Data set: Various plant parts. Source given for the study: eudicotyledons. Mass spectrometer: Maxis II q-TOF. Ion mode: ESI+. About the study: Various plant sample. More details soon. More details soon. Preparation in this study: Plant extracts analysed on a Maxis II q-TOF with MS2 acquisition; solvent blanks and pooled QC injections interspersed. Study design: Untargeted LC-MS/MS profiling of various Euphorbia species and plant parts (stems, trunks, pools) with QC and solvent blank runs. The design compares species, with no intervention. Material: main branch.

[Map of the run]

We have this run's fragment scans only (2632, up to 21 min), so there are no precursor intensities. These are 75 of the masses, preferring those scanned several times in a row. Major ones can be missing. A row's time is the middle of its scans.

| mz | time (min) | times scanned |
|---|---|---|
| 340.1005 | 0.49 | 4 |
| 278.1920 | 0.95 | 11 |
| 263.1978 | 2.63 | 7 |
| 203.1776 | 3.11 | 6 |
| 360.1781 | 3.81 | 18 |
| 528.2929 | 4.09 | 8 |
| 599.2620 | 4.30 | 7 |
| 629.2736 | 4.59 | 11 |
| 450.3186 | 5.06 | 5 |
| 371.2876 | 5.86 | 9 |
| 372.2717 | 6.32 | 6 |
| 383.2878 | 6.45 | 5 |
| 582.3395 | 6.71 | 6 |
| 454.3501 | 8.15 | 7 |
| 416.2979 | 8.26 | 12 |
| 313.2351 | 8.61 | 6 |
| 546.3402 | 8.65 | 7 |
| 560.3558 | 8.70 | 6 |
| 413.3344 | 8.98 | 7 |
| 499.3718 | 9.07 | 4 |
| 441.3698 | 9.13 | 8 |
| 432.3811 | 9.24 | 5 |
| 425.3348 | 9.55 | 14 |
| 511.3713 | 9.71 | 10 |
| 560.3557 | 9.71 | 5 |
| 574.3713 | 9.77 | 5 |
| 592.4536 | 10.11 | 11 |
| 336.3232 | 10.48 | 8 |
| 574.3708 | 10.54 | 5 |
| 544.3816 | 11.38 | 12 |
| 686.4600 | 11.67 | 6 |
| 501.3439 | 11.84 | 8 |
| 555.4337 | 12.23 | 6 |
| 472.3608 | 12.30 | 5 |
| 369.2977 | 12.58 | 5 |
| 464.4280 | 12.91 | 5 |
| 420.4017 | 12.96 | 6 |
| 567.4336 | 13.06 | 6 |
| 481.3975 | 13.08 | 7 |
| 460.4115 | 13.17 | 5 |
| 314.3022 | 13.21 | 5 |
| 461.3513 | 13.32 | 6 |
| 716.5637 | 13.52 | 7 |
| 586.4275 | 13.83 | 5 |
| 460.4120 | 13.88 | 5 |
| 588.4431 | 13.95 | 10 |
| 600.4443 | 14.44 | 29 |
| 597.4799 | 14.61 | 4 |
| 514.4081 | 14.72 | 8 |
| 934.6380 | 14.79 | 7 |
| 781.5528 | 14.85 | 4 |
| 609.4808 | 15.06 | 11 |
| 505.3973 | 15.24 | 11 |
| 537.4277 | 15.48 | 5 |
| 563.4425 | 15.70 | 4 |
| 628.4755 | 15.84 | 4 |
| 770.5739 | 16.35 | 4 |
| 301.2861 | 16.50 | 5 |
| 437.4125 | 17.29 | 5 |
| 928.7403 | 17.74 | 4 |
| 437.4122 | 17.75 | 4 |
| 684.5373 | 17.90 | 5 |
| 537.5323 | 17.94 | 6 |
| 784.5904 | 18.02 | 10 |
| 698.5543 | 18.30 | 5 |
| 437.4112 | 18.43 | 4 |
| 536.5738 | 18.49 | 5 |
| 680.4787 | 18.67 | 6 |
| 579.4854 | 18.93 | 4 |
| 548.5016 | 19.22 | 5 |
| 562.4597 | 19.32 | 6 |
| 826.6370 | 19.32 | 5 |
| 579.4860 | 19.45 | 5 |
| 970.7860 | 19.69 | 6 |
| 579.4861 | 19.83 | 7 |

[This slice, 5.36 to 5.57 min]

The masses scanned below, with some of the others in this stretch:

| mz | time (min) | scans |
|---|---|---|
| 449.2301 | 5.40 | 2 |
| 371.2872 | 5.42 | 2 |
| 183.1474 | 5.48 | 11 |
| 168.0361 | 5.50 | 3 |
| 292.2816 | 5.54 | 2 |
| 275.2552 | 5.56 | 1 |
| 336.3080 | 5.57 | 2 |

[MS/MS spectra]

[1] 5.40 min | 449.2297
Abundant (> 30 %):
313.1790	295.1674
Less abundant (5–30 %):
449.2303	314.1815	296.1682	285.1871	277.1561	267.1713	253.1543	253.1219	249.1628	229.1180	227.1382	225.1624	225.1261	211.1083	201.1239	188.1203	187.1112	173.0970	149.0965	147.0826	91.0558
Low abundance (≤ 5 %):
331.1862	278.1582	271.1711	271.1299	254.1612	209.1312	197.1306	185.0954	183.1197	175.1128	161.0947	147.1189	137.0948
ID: Ion formula probably C28H33O5+. Confidence 0.51.
Fragment ions:
- 449.2303 = C28H33O5+ (precursor)
- 331.1862 = C20H27O4+
- 313.1790 = C20H25O3+
- 295.1674 = C20H23O2+
- 285.1871 = C19H25O2+
- 277.1561 = C20H21O+
- 271.1711 = C18H23O2+
- 271.1299 = C17H19O3+
- 267.1713 = C19H23O+
- 253.1219 = C17H17O2+
- 249.1628 = C19H21+
- 225.1624 = C17H21+
- 225.1261 = C16H17O+
- 209.1312 = C16H17+
- 187.1112 = C13H15O+
- 185.0954 = C13H13O+
- 173.0970 = C12H13O+
- 161.0947 = C11H13O+
- 149.0965 = C10H13O+
- 137.0948 = C9H13O+
- 91.0558 = C7H7+

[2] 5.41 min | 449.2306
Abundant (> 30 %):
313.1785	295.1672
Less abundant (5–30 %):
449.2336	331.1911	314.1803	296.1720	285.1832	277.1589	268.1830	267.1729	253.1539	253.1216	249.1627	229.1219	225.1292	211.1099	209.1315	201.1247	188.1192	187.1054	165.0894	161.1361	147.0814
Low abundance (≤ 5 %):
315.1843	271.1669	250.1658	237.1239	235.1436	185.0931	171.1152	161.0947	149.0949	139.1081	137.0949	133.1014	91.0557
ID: Ion formula probably C28H33O5+. Confidence 0.51.
Fragment ions:
- 449.2336 = C28H33O5+ (precursor)
- 331.1911 = C20H27O4+
- 313.1785 = C20H25O3+
- 295.1672 = C20H23O2+
- 285.1832 = C19H25O2+
- 277.1589 = C20H21O+
- 271.1669 = C18H23O2+
- 267.1729 = C19H23O+
- 253.1216 = C17H17O2+
- 249.1627 = C19H21+
- 229.1219 = C15H17O2+
- 225.1292 = C16H17O+
- 211.1099 = C15H15O+
- 209.1315 = C16H17+
- 201.1247 = C14H17O+
- 165.0894 = C10H13O2+
- 147.0814 = C10H11O+
- 133.1014 = C10H13+

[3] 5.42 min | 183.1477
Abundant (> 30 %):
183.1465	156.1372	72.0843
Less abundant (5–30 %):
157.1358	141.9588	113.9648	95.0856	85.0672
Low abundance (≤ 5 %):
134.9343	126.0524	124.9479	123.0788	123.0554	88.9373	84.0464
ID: Ion C10H19N2O+, likely [M+H]+ of C10H18N2O; structure open. Confidence 0.97.
Fragment ions:
- 156.1372 = C9H18NO+ (loss of HCN)
- 123.0788 = C8H11O+ (loss of C2H8N2)
- 95.0856 = C7H11+ (loss of C3H8N2O)
Candidates, with the chance of each:
- N-(1-cyano-2-methylpropyl)-3-methylbutanamide, CC(C)CC(=O)NC(C#N)C(C)C as [M+H]+ (8%)
- Valrocemide, CCCC(CCC)C(=O)NCC(N)=O as [M+H-H2O]+ (4%)
- N-(1-cyano-2-methylpropyl)-2,2-dimethylpropanamide, CC(C)C(C#N)NC(=O)C(C)(C)C as [M+H]+ (4%)
- none of these (84%)

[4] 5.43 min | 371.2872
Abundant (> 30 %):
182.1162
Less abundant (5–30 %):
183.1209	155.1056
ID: Ion formula probably C20H39N2O4+. Confidence 0.88.
Fragment ions:
- 182.1162 = C10H16NO2+
- 155.1056 = C9H15O2+

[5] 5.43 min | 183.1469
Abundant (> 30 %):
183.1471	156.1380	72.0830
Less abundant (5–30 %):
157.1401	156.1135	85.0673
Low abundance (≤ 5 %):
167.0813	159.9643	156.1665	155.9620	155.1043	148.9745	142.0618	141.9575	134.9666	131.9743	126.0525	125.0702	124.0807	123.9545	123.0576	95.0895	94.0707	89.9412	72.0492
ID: Ion C10H19N2O+, likely [M+H]+ of C10H18N2O; structure open. A better scan would help confirm this. Confidence 0.80.
Fragment ions:
- 183.1471 = C10H19N2O+ (precursor)
- 156.1380 = C9H18NO+ (loss of HCN)

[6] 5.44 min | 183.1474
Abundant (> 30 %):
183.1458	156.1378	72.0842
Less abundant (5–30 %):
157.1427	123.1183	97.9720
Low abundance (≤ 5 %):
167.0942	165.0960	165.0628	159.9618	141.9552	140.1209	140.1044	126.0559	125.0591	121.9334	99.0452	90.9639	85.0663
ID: Ion C10H19N2O+, likely [M+H]+ of C10H18N2O; structure open. Confidence 0.96.
Fragment ions:
- 156.1378 = C9H18NO+ (loss of HCN)
- 123.1183 = C9H15+ (loss of CH4N2O)
- 85.0663 = C5H9O+ (loss of C5H10N2)
Candidates, with the chance of each:
- N-(1-cyano-2-methylpropyl)-3-methylbutanamide, CC(C)CC(=O)NC(C#N)C(C)C as [M+H]+ (8%)
- Valrocemide, CCCC(CCC)C(=O)NCC(N)=O as [M+H-H2O]+ (4%)
- N-(1-cyano-2-methylpropyl)-2,2-dimethylpropanamide, CC(C)C(C#N)NC(=O)C(C)(C)C as [M+H]+ (4%)
- none of these (84%)

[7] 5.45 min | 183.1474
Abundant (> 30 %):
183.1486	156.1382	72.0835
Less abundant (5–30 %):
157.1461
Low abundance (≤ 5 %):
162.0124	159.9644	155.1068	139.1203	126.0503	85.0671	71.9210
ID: Ion C10H19N2O+, likely [M+H]+ of C10H18N2O; structure open. A better scan would help confirm this. Confidence 0.92.
Fragment ions:
- 183.1486 = C10H19N2O+ (precursor)
- 156.1382 = C9H18NO+ (loss of HCN)
Candidates, with the chance of each:
- N-(1-cyano-2-methylpropyl)-3-methylbutanamide, CC(C)CC(=O)NC(C#N)C(C)C as [M+H]+ (7%)
- Valrocemide, CCCC(CCC)C(=O)NCC(N)=O as [M+H-H2O]+ (4%)
- N-(1-cyano-2-methylpropyl)-2,2-dimethylpropanamide, CC(C)C(C#N)NC(=O)C(C)(C)C as [M+H]+ (3%)
- none of these (86%)

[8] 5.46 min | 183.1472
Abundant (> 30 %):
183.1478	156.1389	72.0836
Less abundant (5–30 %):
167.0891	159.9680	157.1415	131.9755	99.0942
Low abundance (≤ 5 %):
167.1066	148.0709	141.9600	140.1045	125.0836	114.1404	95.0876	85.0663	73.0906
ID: Ion C10H19N2O+, likely [M+H]+ of C10H18N2O; structure open. A better scan would help confirm this. Confidence 0.92.
Fragment ions:
- 183.1478 = C10H19N2O+ (precursor)
- 156.1389 = C9H18NO+ (loss of HCN)
Candidates, with the chance of each:
- N-(1-cyano-2-methylpropyl)-3-methylbutanamide, CC(C)CC(=O)NC(C#N)C(C)C as [M+H]+ (7%)
- Valrocemide, CCCC(CCC)C(=O)NCC(N)=O as [M+H-H2O]+ (4%)
- N-(1-cyano-2-methylpropyl)-2,2-dimethylpropanamide, CC(C)C(C#N)NC(=O)C(C)(C)C as [M+H]+ (3%)
- none of these (86%)

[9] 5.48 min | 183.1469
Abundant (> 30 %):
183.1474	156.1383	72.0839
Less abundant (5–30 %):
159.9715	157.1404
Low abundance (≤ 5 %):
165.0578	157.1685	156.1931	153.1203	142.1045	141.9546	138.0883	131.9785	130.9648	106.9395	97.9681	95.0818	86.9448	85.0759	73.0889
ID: Ion C10H19N2O+, likely [M+H]+ of C10H18N2O; structure open. A better scan would help confirm this. Confidence 0.92.
Fragment ions:
- 183.1474 = C10H19N2O+ (precursor)
- 156.1383 = C9H18NO+ (loss of HCN)
- 85.0759 = C4H9N2+ (loss of C6H10O)
Candidates, with the chance of each:
- N-(1-cyano-2-methylpropyl)-3-methylbutanamide, CC(C)CC(=O)NC(C#N)C(C)C as [M+H]+ (7%)
- Valrocemide, CCCC(CCC)C(=O)NCC(N)=O as [M+H-H2O]+ (4%)
- N-(1-cyano-2-methylpropyl)-2,2-dimethylpropanamide, CC(C)C(C#N)NC(=O)C(C)(C)C as [M+H]+ (3%)
- none of these (86%)

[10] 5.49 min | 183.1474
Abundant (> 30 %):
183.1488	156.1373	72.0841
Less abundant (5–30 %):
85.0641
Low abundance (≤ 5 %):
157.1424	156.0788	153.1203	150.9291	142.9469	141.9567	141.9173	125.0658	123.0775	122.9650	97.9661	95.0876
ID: Ion C10H19N2O+, likely [M+H]+ of C10H18N2O; structure open. Confidence 0.97.
Fragment ions:
- 183.1488 = C10H19N2O+ (precursor)
- 156.1373 = C9H18NO+ (loss of HCN)
- 85.0641 = C5H9O+ (loss of C5H10N2)
Candidates, with the chance of each:
- N-(1-cyano-2-methylpropyl)-3-methylbutanamide, CC(C)CC(=O)NC(C#N)C(C)C as [M+H]+ (8%)
- Valrocemide, CCCC(CCC)C(=O)NCC(N)=O as [M+H-H2O]+ (4%)
- N-(1-cyano-2-methylpropyl)-2,2-dimethylpropanamide, CC(C)C(C#N)NC(=O)C(C)(C)C as [M+H]+ (4%)
- none of these (84%)

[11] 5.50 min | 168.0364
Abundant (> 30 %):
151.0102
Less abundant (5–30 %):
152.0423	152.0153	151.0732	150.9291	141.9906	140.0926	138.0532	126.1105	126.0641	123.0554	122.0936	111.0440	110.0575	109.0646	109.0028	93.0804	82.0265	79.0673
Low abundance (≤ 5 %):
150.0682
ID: Neutral losses: NH3 to 151.0102. Ranked ion formulas (unconfirmed): C4H7N3NaO3+ 0.12.

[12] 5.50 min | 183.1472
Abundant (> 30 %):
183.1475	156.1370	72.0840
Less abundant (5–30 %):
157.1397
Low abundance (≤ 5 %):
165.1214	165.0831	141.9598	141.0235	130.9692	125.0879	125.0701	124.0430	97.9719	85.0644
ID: Ion C10H19N2O+, likely [M+H]+ of C10H18N2O; structure open. Confidence 0.97.
Fragment ions:
- 183.1475 = C10H19N2O+ (precursor)
- 156.1370 = C9H18NO+ (loss of HCN)
Candidates, with the chance of each:
- N-(1-cyano-2-methylpropyl)-3-methylbutanamide, CC(C)CC(=O)NC(C#N)C(C)C as [M+H]+ (8%)
- Valrocemide, CCCC(CCC)C(=O)NCC(N)=O as [M+H-H2O]+ (4%)
- N-(1-cyano-2-methylpropyl)-2,2-dimethylpropanamide, CC(C)C(C#N)NC(=O)C(C)(C)C as [M+H]+ (4%)
- none of these (84%)

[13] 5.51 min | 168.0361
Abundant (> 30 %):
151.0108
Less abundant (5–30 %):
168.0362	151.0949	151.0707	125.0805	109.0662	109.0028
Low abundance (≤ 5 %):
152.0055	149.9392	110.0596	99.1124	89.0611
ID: Ranked ion formulas (unconfirmed): C4H7N3NaO3+ 0.17.

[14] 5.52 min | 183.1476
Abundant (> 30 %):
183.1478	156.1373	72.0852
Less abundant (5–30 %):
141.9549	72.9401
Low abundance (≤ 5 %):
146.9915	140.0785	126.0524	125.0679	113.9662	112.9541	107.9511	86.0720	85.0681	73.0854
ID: Ion C10H19N2O+, likely [M+H]+ of C10H18N2O; structure open. Confidence 0.96.
Fragment ions:
- 183.1478 = C10H19N2O+ (precursor)
- 156.1373 = C9H18NO+ (loss of HCN)
Candidates, with the chance of each:
- N-(1-cyano-2-methylpropyl)-3-methylbutanamide, CC(C)CC(=O)NC(C#N)C(C)C as [M+H]+ (8%)
- Valrocemide, CCCC(CCC)C(=O)NCC(N)=O as [M+H-H2O]+ (4%)
- N-(1-cyano-2-methylpropyl)-2,2-dimethylpropanamide, CC(C)C(C#N)NC(=O)C(C)(C)C as [M+H]+ (4%)
- none of these (84%)

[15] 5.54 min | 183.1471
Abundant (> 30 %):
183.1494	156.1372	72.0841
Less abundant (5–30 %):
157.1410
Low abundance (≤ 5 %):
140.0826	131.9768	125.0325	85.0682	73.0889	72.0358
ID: Ion C10H19N2O+, likely [M+H]+ of C10H18N2O; structure open. Confidence 0.98.
Fragment ions:
- 183.1494 = C10H19N2O+ (precursor)
- 156.1372 = C9H18NO+ (loss of HCN)
Candidates, with the chance of each:
- N-(1-cyano-2-methylpropyl)-3-methylbutanamide, CC(C)CC(=O)NC(C#N)C(C)C as [M+H]+ (8%)
- Valrocemide, CCCC(CCC)C(=O)NCC(N)=O as [M+H-H2O]+ (4%)
- N-(1-cyano-2-methylpropyl)-2,2-dimethylpropanamide, CC(C)C(C#N)NC(=O)C(C)(C)C as [M+H]+ (4%)
- none of these (84%)

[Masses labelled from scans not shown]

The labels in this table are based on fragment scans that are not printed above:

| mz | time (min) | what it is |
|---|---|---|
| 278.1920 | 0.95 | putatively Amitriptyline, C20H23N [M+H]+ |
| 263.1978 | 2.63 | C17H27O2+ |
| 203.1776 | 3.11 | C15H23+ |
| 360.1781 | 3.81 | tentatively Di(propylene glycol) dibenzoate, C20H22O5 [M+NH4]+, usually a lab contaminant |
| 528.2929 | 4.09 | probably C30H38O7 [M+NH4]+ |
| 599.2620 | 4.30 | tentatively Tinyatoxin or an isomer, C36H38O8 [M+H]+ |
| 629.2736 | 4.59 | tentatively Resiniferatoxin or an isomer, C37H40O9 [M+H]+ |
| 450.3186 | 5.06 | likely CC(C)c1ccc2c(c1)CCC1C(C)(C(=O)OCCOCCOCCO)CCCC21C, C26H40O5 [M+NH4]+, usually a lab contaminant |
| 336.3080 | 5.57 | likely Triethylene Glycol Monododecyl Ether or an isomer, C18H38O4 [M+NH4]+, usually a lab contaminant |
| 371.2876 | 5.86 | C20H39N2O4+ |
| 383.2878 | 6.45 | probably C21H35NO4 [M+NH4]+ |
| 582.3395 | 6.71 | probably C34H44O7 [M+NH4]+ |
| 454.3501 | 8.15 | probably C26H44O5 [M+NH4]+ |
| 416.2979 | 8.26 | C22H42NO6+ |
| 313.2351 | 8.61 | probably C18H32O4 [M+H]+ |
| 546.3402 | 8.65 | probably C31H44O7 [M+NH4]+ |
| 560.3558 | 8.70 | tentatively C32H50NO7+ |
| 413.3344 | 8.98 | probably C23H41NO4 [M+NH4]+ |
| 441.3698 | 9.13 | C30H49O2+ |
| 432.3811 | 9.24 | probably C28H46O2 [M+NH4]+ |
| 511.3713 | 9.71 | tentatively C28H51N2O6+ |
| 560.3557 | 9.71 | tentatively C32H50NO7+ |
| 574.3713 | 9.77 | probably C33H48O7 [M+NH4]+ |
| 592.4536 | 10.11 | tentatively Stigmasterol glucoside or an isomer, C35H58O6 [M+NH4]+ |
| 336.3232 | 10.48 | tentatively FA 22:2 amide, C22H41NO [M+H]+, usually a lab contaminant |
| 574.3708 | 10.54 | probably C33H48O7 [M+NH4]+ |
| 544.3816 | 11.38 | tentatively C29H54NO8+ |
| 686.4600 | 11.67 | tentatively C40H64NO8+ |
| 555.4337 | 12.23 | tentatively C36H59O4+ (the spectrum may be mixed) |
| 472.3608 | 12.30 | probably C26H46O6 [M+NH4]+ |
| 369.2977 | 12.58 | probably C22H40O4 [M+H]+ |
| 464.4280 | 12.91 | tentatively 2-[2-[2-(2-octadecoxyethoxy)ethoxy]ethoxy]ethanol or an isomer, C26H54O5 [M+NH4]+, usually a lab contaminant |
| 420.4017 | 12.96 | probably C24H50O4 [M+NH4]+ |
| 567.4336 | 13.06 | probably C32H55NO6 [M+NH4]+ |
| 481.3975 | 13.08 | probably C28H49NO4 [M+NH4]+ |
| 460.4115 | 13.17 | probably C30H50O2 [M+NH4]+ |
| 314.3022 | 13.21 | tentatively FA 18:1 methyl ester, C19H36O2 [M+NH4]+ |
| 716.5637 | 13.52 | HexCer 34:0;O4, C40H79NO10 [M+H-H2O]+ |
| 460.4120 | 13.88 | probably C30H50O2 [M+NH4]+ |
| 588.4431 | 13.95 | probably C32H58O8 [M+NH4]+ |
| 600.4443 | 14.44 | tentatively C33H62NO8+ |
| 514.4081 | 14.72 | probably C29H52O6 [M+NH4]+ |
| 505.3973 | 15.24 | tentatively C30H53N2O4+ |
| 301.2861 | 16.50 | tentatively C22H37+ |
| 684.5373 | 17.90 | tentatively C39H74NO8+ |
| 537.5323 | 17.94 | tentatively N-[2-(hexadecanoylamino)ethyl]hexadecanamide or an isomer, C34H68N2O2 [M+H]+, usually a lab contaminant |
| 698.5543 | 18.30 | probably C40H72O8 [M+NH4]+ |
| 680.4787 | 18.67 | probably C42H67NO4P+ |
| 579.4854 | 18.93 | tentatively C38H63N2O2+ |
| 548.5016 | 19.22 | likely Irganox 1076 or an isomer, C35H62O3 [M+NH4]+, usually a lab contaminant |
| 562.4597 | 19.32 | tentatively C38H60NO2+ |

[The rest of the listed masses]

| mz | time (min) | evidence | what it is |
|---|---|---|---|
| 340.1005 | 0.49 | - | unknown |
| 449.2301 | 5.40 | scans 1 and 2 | tentatively C28H33O5+ |
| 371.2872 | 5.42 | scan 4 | tentatively C20H39N2O4+ |
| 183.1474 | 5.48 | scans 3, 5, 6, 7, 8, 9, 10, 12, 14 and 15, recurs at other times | probably C10H18N2O [M+H]+ (perhaps background, or a peak's tail) |
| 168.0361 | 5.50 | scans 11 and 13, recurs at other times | unknown (perhaps background, or a peak's tail) |
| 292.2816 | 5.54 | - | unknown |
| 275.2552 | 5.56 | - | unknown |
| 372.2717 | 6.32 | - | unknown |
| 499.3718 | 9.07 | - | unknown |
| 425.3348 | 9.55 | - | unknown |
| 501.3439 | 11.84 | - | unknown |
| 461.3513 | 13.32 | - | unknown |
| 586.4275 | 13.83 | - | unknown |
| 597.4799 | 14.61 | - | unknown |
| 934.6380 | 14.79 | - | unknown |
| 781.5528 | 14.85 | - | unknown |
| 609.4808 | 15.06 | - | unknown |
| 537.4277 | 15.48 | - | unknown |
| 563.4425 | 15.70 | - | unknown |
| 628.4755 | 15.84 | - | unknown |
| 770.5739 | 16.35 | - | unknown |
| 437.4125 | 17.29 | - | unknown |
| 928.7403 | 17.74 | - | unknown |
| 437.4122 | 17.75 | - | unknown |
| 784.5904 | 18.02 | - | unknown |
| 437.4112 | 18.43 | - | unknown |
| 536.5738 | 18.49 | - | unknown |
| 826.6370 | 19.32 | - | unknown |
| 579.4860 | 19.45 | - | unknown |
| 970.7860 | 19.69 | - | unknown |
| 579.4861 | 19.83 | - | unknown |